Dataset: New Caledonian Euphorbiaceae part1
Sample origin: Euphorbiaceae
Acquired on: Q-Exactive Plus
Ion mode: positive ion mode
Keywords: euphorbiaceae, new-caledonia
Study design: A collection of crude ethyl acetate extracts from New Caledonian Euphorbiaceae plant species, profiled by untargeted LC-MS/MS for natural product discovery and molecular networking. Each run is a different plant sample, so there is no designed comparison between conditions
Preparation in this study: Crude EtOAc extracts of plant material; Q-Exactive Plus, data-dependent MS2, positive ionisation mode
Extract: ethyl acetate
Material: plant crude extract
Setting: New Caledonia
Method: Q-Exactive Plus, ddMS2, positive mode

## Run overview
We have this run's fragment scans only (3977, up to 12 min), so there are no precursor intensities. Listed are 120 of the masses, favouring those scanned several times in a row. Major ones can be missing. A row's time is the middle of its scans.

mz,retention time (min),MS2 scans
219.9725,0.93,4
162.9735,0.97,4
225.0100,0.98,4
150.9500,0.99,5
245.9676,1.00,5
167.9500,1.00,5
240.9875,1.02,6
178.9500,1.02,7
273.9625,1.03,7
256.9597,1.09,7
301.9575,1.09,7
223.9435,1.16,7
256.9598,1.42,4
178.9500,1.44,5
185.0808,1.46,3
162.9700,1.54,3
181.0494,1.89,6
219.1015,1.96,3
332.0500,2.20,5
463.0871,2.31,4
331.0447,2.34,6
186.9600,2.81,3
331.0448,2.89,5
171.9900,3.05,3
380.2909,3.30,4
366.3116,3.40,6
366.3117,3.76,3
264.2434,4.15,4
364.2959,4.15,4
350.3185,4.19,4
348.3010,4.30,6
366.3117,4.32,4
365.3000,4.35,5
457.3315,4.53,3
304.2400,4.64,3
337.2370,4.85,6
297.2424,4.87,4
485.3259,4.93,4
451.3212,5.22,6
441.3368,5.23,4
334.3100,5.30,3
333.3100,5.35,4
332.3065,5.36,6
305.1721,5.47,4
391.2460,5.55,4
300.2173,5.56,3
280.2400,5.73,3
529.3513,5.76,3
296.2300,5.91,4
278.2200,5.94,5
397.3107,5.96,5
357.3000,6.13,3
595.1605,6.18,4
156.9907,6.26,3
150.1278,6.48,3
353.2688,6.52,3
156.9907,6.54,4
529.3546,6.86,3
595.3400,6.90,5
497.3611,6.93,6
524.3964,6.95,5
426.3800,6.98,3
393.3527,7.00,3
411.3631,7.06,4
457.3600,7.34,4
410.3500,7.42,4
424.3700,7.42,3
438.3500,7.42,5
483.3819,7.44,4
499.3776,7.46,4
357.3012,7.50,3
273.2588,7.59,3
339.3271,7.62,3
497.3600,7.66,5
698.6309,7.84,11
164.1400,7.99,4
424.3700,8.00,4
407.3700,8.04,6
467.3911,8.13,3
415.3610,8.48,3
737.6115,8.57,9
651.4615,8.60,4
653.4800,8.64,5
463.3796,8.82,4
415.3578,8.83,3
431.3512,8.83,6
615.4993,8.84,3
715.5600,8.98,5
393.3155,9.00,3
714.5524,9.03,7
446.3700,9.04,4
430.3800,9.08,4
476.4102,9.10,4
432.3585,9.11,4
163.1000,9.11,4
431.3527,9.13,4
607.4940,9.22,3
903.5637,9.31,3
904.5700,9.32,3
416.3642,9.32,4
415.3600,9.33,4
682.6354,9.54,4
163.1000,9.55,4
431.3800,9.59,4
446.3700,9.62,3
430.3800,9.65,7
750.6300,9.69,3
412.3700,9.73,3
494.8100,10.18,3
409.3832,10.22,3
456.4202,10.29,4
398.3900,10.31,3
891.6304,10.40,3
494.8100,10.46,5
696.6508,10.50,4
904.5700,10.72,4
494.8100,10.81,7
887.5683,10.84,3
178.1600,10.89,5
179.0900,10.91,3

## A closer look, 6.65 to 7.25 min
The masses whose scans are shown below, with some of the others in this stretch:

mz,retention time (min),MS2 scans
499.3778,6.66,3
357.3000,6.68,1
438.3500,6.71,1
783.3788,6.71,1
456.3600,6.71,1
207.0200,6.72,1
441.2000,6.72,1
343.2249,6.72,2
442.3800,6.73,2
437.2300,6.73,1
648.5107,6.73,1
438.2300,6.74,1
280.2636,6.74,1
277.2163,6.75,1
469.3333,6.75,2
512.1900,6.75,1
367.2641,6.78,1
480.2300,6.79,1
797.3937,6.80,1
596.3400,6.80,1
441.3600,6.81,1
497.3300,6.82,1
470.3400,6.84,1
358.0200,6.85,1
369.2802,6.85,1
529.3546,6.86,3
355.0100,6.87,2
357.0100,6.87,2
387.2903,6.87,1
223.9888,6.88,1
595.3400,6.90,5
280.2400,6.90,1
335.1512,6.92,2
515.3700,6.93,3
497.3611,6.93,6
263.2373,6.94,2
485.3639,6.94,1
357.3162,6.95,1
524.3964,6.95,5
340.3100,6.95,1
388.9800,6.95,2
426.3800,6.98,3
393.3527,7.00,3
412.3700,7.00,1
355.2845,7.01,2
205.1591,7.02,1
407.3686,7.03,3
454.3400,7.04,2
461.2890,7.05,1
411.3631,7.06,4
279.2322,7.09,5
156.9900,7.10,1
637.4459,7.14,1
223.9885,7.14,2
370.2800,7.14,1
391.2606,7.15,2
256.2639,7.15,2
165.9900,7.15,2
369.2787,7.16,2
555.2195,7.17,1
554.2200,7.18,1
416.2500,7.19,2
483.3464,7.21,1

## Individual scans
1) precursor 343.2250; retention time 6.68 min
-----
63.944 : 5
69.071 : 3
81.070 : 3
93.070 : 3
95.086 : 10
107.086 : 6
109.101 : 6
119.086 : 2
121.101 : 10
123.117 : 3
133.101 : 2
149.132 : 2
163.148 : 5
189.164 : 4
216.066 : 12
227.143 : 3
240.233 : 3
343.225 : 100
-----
Low-mass fragments fit 163.148 C12H19+, 149.132 C11H17+, 119.086 C9H11+, 109.101 C8H13+, 107.086 C8H11+, 95.086 C7H11+, 93.070 C7H9+, 81.070 C6H9+, 69.071 C5H9+.

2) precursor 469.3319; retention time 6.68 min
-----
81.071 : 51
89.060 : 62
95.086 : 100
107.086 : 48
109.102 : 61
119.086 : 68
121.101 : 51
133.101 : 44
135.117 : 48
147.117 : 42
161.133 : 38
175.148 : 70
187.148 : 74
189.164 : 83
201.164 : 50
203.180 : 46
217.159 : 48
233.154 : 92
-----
Low-mass fragments fit 161.133 C12H17+, 119.086 C9H11+, 109.102 C8H13+, 107.086 C8H11+, 95.086 C7H11+, 89.060 C4H9O2+, 81.071 C6H9+.

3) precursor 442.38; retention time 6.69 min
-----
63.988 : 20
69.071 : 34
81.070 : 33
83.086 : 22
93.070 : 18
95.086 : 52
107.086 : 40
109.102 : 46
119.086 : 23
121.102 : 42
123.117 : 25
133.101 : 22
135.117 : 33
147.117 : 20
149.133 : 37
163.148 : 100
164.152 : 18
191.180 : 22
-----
Low-mass fragments fit 163.148 C12H19+, 149.133 C11H17+, 119.086 C9H11+, 109.102 C8H13+, 107.086 C8H11+, 95.086 C7H11+, 93.070 C7H9+, 83.086 C6H11+, 81.070 C6H9+, 69.071 C5H9+.

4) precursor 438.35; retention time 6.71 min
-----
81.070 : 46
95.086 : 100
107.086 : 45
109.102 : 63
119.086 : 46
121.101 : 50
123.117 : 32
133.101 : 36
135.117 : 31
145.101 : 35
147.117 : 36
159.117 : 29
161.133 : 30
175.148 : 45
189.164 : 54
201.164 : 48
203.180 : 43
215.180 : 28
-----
Low-mass fragments fit 161.133 C12H17+, 159.117 C12H15+, 145.101 C11H13+, 119.086 C9H11+, 109.102 C8H13+, 107.086 C8H11+, 95.086 C7H11+, 81.070 C6H9+.

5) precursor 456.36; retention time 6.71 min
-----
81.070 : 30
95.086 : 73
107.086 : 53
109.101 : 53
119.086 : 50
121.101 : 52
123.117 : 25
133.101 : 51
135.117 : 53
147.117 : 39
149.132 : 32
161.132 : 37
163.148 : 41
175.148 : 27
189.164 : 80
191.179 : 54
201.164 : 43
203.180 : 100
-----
Low-mass fragments fit 163.148 C12H19+, 161.132 C12H17+, 149.132 C11H17+, 119.086 C9H11+, 109.101 C8H13+, 107.086 C8H11+, 95.086 C7H11+, 81.070 C6H9+.

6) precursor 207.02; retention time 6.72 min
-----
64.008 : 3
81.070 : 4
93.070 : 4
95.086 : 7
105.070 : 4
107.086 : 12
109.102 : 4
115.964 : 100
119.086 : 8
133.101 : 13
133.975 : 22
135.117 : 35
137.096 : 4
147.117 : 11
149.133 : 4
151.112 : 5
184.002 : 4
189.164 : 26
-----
No annotation.

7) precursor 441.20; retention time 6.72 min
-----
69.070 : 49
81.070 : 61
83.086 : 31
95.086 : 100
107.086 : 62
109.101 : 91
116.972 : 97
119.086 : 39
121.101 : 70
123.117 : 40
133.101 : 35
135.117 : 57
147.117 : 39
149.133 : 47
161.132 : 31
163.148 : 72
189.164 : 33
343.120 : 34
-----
Low-mass fragments fit 163.148 C12H19+, 161.132 C12H17+, 149.133 C11H17+, 119.086 C9H11+, 109.101 C8H13+, 107.086 C8H11+, 95.086 C7H11+, 83.086 C6H11+, 81.070 C6H9+, 69.070 C5H9+.

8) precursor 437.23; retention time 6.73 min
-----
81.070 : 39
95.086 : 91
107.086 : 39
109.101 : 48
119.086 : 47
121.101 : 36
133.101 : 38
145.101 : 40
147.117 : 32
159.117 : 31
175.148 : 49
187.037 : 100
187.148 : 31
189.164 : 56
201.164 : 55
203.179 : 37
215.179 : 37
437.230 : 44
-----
Low-mass fragments fit 159.117 C12H15+, 145.101 C11H13+, 119.086 C9H11+, 109.101 C8H13+, 107.086 C8H11+, 95.086 C7H11+, 81.070 C6H9+.

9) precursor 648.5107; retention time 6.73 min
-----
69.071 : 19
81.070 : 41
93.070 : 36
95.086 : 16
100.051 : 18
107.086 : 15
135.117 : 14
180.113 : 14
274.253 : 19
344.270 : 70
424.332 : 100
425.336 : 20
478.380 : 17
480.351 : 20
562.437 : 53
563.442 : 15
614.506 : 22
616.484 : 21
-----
Low-mass fragments fit 107.086 C8H11+, 100.051 C3H6N3O+, 95.086 C7H11+, 93.070 C7H9+, 81.070 C6H9+, 69.071 C5H9+.

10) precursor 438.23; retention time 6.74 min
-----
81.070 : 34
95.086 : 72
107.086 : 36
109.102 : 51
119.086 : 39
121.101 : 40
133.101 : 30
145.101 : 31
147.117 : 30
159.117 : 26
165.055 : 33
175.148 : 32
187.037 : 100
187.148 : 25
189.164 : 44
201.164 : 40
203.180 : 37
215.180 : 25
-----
Low-mass fragments fit 159.117 C12H15+, 145.101 C11H13+, 119.086 C9H11+, 109.102 C8H13+, 107.086 C8H11+, 95.086 C7H11+, 81.070 C6H9+.

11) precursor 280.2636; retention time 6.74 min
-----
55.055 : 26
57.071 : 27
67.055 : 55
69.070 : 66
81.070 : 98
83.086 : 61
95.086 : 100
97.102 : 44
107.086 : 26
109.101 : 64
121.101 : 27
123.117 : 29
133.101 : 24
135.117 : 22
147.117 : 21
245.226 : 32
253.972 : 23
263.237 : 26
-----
Low-mass fragments fit 109.101 C8H13+, 107.086 C8H11+, 97.102 C7H13+, 95.086 C7H11+, 83.086 C6H11+, 81.070 C6H9+, 69.070 C5H9+, 67.055 C5H7+, 57.071 C4H9+, 55.055 C4H7+.

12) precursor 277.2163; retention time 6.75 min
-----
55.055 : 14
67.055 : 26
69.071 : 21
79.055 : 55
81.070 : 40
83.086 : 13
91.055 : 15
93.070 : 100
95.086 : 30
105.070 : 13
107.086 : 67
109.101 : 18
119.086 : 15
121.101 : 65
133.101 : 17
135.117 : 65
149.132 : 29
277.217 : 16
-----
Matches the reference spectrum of FA 18:3;O: C18H30O3, ion [M+H-H2O]+.
Peak formulas, by exact mass: 55.055: C4H7+ | 67.055: C5H7+ | 69.071: C5H9+ | 79.055: C6H7+ loss of C12H22O2 | 81.070: C6H9+ loss of C12H20O2 | 83.086: C6H11+ loss of C12H18O2 | 91.055: C7H7+ loss of C11H22O2 | 93.070: C7H9+ loss of C11H20O2 | 95.086: C7H11+ loss of C11H18O2 | 105.070: C8H9+ loss of C10H20O2 | 107.086: C8H11+ loss of C10H18O2 | 109.101: C8H13+ loss of C10H16O2 | 119.086: C9H11+ loss of C9H18O2 | 149.132: C11H17+ loss of C7H12O2 | 277.217: C18H29O2+ precursor

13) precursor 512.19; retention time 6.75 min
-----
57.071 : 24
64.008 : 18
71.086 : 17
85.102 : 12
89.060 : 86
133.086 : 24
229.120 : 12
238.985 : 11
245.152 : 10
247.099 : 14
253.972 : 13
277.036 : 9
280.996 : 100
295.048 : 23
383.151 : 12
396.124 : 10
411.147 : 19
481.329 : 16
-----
Low-mass fragments fit 89.060 C4H9O2+, 85.102 C6H13+, 71.086 C5H11+, 57.071 C4H9+.

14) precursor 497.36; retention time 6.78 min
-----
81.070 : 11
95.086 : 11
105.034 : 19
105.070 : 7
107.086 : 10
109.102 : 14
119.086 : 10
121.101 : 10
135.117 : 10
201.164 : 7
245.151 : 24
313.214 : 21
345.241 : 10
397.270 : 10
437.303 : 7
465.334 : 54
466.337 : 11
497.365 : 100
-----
Low-mass fragments fit 119.086 C9H11+, 109.102 C8H13+, 107.086 C8H11+, 105.070 C8H9+, 95.086 C7H11+, 81.070 C6H9+.

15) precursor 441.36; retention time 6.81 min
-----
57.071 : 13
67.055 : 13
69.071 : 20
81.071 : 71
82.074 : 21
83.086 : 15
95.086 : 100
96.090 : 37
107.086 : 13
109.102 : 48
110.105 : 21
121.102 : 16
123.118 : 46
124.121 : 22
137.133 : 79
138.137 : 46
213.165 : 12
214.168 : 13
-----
Low-mass fragments fit 137.133 C10H17+, 109.102 C8H13+, 107.086 C8H11+.

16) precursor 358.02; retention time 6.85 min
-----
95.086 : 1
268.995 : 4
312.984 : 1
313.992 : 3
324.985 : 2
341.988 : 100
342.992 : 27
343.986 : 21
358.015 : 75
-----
Reads as inorganic or metal-containing ion.

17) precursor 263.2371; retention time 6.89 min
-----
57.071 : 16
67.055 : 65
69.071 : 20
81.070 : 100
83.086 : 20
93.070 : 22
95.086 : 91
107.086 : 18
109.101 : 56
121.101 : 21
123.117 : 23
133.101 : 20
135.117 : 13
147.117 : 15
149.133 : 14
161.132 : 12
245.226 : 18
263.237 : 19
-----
[M+H-H2O]+ of FA 18:2, C18H32O2; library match, given at the level the spectrum supports. Double-bond position and branching are not determined.
Peak formulas, by exact mass: 57.071: C4H9+ | 67.055: C5H7+ loss of C13H24O | 69.071: C5H9+ loss of C13H22O | 81.070: C6H9+ loss of C12H22O | 83.086: C6H11+ loss of C12H20O | 93.070: C7H9+ loss of C11H22O | 95.086: C7H11+ loss of C11H20O | 107.086: C8H11+ loss of C10H20O | 109.101: C8H13+ loss of C10H18O | 149.133: C11H17+ loss of C7H14O | 161.132: C12H17+ loss of C6H14O | 263.237: C18H31O+ precursor

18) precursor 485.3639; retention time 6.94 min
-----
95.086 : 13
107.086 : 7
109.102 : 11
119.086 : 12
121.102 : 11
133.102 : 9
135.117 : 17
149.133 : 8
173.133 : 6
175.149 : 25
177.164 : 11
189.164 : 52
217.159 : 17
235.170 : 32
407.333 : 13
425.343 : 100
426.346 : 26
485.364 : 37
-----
[M+H]+ of C31H48O4; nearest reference COC(=O)C1(C)CCC2(C)CCC3(C)C(=C2C1)CC(=O)C1C2(C)CCC(O)C(C)(C)C2CCC13C, or a close isomer.
Peak formulas, by exact mass: 95.086: C7H11+ | 107.086: C8H11+ | 109.102: C8H13+ | 119.086: C9H11+ | 149.133: C11H17+ | 173.133: C13H17+ | 175.149: C13H19+ | 177.164: C13H21+ | 189.164: C14H21+ | 217.159: C15H21O+ | 235.170: C15H23O2+ | 407.333: C29H43O+ loss of C2H6O3 | 425.343: C29H45O2+ loss of C2H4O2 | 485.364: C31H49O4+ precursor

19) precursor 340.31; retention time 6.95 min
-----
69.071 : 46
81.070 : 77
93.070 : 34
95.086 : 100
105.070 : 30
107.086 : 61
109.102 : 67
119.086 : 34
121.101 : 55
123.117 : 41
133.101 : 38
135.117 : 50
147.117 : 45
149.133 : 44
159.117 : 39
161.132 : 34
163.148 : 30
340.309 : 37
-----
Low-mass fragments fit 119.086 C9H11+, 109.102 C8H13+, 107.086 C8H11+, 105.070 C8H9+, 95.086 C7H11+, 93.070 C7H9+, 81.070 C6H9+, 69.071 C5H9+.

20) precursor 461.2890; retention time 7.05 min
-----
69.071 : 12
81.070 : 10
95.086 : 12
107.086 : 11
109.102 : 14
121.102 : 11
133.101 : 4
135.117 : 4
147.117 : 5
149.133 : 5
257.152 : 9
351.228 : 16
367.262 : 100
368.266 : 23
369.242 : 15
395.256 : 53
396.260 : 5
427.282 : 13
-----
Low-mass fragments fit 109.102 C8H13+, 107.086 C8H11+, 95.086 C7H11+, 81.070 C6H9+, 69.071 C5H9+.

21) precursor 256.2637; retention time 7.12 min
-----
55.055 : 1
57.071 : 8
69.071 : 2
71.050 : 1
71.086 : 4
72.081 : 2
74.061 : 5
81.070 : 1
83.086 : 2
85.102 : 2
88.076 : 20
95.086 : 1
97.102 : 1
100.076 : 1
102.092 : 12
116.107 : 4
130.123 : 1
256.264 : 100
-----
[M+H]+, C16H33NO, CCCCCCCCCCCCCCCC(N)=O, Palmitamide [level 2] Branching and double-bond position are not determined by this spectrum.
Peak formulas, by exact mass: 55.055: C4H7+ | 57.071: C4H9+ loss of C12H25NO | 69.071: C5H9+ loss of C11H25NO | 71.050: C4H7O+ loss of C12H27N | 71.086: C5H11+ loss of C11H23NO | 74.061: C3H8NO+ loss of C13H26 | 81.070: C6H9+ | 83.086: C6H11+ loss of C10H23NO | 85.102: C6H13+ loss of C10H21NO | 88.076: C4H10NO+ loss of C12H24 | 95.086: C7H11+ | 97.102: C7H13+ loss of C9H21NO | 100.076: C5H10NO+ loss of C11H24 | 102.092: C5H12NO+ loss of C11H22 | 116.107: C6H14NO+ loss of C10H20 | 130.123: C7H16NO+ loss of C9H18 | 256.264: C16H34NO+ precursor

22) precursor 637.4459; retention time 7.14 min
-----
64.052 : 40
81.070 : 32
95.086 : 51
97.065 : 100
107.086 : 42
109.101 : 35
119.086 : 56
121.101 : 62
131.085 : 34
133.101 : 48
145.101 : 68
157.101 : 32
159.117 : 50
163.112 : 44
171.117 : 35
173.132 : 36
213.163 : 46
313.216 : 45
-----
Low-mass fragments fit 173.132 C13H17+, 171.117 C13H15+, 159.117 C12H15+, 157.101 C12H13+, 145.101 C11H13+, 131.085 C10H11+, 119.086 C9H11+, 109.101 C8H13+, 107.086 C8H11+, 97.065 C6H9O+, 95.086 C7H11+, 81.070 C6H9+.

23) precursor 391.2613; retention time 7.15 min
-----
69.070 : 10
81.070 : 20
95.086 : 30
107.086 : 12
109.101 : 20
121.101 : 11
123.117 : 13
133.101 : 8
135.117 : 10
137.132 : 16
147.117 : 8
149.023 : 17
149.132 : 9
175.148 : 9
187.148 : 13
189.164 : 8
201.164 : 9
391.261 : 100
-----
Low-mass fragments fit 149.132 C11H17+, 137.132 C10H17+, 109.101 C8H13+, 107.086 C8H11+, 95.086 C7H11+, 81.070 C6H9+, 69.070 C5H9+.

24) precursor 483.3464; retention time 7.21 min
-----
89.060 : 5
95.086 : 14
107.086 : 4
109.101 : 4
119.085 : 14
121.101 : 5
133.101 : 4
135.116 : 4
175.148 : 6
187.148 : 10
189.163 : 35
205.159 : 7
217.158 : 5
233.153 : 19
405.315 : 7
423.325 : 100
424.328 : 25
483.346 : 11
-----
[M+H]+ of C31H46O4; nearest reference COC(=O)C1(C)CCC2(C)CCC3(C)C(=CC(=O)C4C5(C)CCC(=O)C(C)(C)C5CCC43C)C2C1, or a close isomer. Ambiguous: COC(=O)C1(C)CCC2(C)CCC3(C)C(=C2C1)CC(=O)C1C2(C)CCC(=O)C(C)(C)C2CCC13C fits too.
Peak formulas, by exact mass: 95.086: C7H11+ | 107.086: C8H11+ | 109.101: C8H13+ | 119.085: C9H11+ | 175.148: C13H19+ | 187.148: C14H19+ | 189.163: C14H21+ | 205.159: C14H21O+ | 217.158: C15H21O+ | 233.153: C15H21O2+ | 405.315: C29H41O+ loss of C2H6O3 | 423.325: C29H43O2+ loss of C2H4O2 | 483.346: C31H47O4+ precursor

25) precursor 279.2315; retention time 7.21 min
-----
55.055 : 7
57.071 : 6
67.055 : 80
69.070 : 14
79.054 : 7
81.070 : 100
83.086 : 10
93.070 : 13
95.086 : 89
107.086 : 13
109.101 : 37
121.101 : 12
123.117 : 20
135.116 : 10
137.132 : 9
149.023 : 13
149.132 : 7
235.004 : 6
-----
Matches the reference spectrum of FA 18:2;O: C18H32O3, ion [M+H-H2O]+.
Peak formulas, by exact mass: 55.055: C4H7+ | 57.071: C4H9+ | 67.055: C5H7+ | 69.070: C5H9+ | 79.054: C6H7+ | 81.070: C6H9+ loss of C12H22O2 | 83.086: C6H11+ loss of C12H20O2 | 93.070: C7H9+ loss of C11H22O2 | 95.086: C7H11+ loss of C11H20O2 | 107.086: C8H11+ loss of C10H20O2 | 109.101: C8H13+ loss of C10H18O2 | 137.132: C10H17+ loss of C8H14O2 | 149.132: C11H17+ loss of C7H14O2

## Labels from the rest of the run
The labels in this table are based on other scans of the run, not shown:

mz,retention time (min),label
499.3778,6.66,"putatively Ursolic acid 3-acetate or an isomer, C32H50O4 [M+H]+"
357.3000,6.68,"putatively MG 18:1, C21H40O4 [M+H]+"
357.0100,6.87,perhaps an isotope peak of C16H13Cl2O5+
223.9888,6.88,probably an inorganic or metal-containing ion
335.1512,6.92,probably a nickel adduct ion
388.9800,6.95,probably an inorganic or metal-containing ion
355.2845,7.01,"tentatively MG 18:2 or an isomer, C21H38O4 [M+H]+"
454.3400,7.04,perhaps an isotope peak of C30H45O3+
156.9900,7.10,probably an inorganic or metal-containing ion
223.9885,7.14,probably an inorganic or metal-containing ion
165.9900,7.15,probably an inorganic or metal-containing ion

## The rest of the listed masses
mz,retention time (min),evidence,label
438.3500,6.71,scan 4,unassigned
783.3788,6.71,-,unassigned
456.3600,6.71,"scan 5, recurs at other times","unassigned (perhaps background, or a peak's tail)"
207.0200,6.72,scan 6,unassigned
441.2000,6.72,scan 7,unassigned
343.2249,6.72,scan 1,unassigned
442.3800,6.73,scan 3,unassigned
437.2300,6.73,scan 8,unassigned
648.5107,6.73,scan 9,unassigned
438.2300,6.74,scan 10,unassigned
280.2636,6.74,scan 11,unassigned
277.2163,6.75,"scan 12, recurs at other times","putatively FA 18:3;O, C18H30O3 [M+H-H2O]+ (perhaps background, or a peak's tail)"
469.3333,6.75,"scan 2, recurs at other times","unassigned (perhaps background, or a peak's tail)"
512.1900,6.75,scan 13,unassigned
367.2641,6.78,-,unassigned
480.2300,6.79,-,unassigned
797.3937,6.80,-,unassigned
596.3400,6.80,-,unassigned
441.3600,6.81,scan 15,unassigned
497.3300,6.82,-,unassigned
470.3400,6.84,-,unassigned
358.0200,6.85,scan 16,probably an inorganic or metal-containing ion
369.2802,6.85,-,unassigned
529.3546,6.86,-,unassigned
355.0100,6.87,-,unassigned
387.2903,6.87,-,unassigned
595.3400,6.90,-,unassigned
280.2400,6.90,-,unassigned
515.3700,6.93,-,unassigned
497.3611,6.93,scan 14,unassigned
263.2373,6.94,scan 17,"putatively FA 18:2, C18H32O2 [M+H-H2O]+"
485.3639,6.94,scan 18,"tentatively COC(=O)C1(C)CCC2(C)CCC3(C)C(=C2C1)CC(=O)C1C2(C)CCC(O)C(C)(C)C2CCC13C or an isomer, C31H48O4 [M+H]+"
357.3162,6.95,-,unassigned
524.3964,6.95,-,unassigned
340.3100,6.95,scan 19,unassigned
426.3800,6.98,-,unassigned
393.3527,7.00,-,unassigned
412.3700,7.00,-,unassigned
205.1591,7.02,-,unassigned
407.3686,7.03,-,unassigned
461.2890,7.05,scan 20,unassigned
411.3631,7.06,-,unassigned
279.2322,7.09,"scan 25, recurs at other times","putatively FA 18:2;O, C18H32O3 [M+H-H2O]+ (perhaps background, or a peak's tail)"
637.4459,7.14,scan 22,unassigned
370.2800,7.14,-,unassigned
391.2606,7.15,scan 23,unassigned
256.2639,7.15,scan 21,"putatively Palmitamide or an isomer, C16H33NO [M+H]+, usually a lab contaminant"
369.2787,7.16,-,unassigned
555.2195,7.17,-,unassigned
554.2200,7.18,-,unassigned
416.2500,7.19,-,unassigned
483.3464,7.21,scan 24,"tentatively COC(=O)C1(C)CCC2(C)CCC3(C)C(=CC(=O)C4C5(C)CCC(=O)C(C)(C)C5CCC43C)C2C1 or an isomer, C31H46O4 [M+H]+"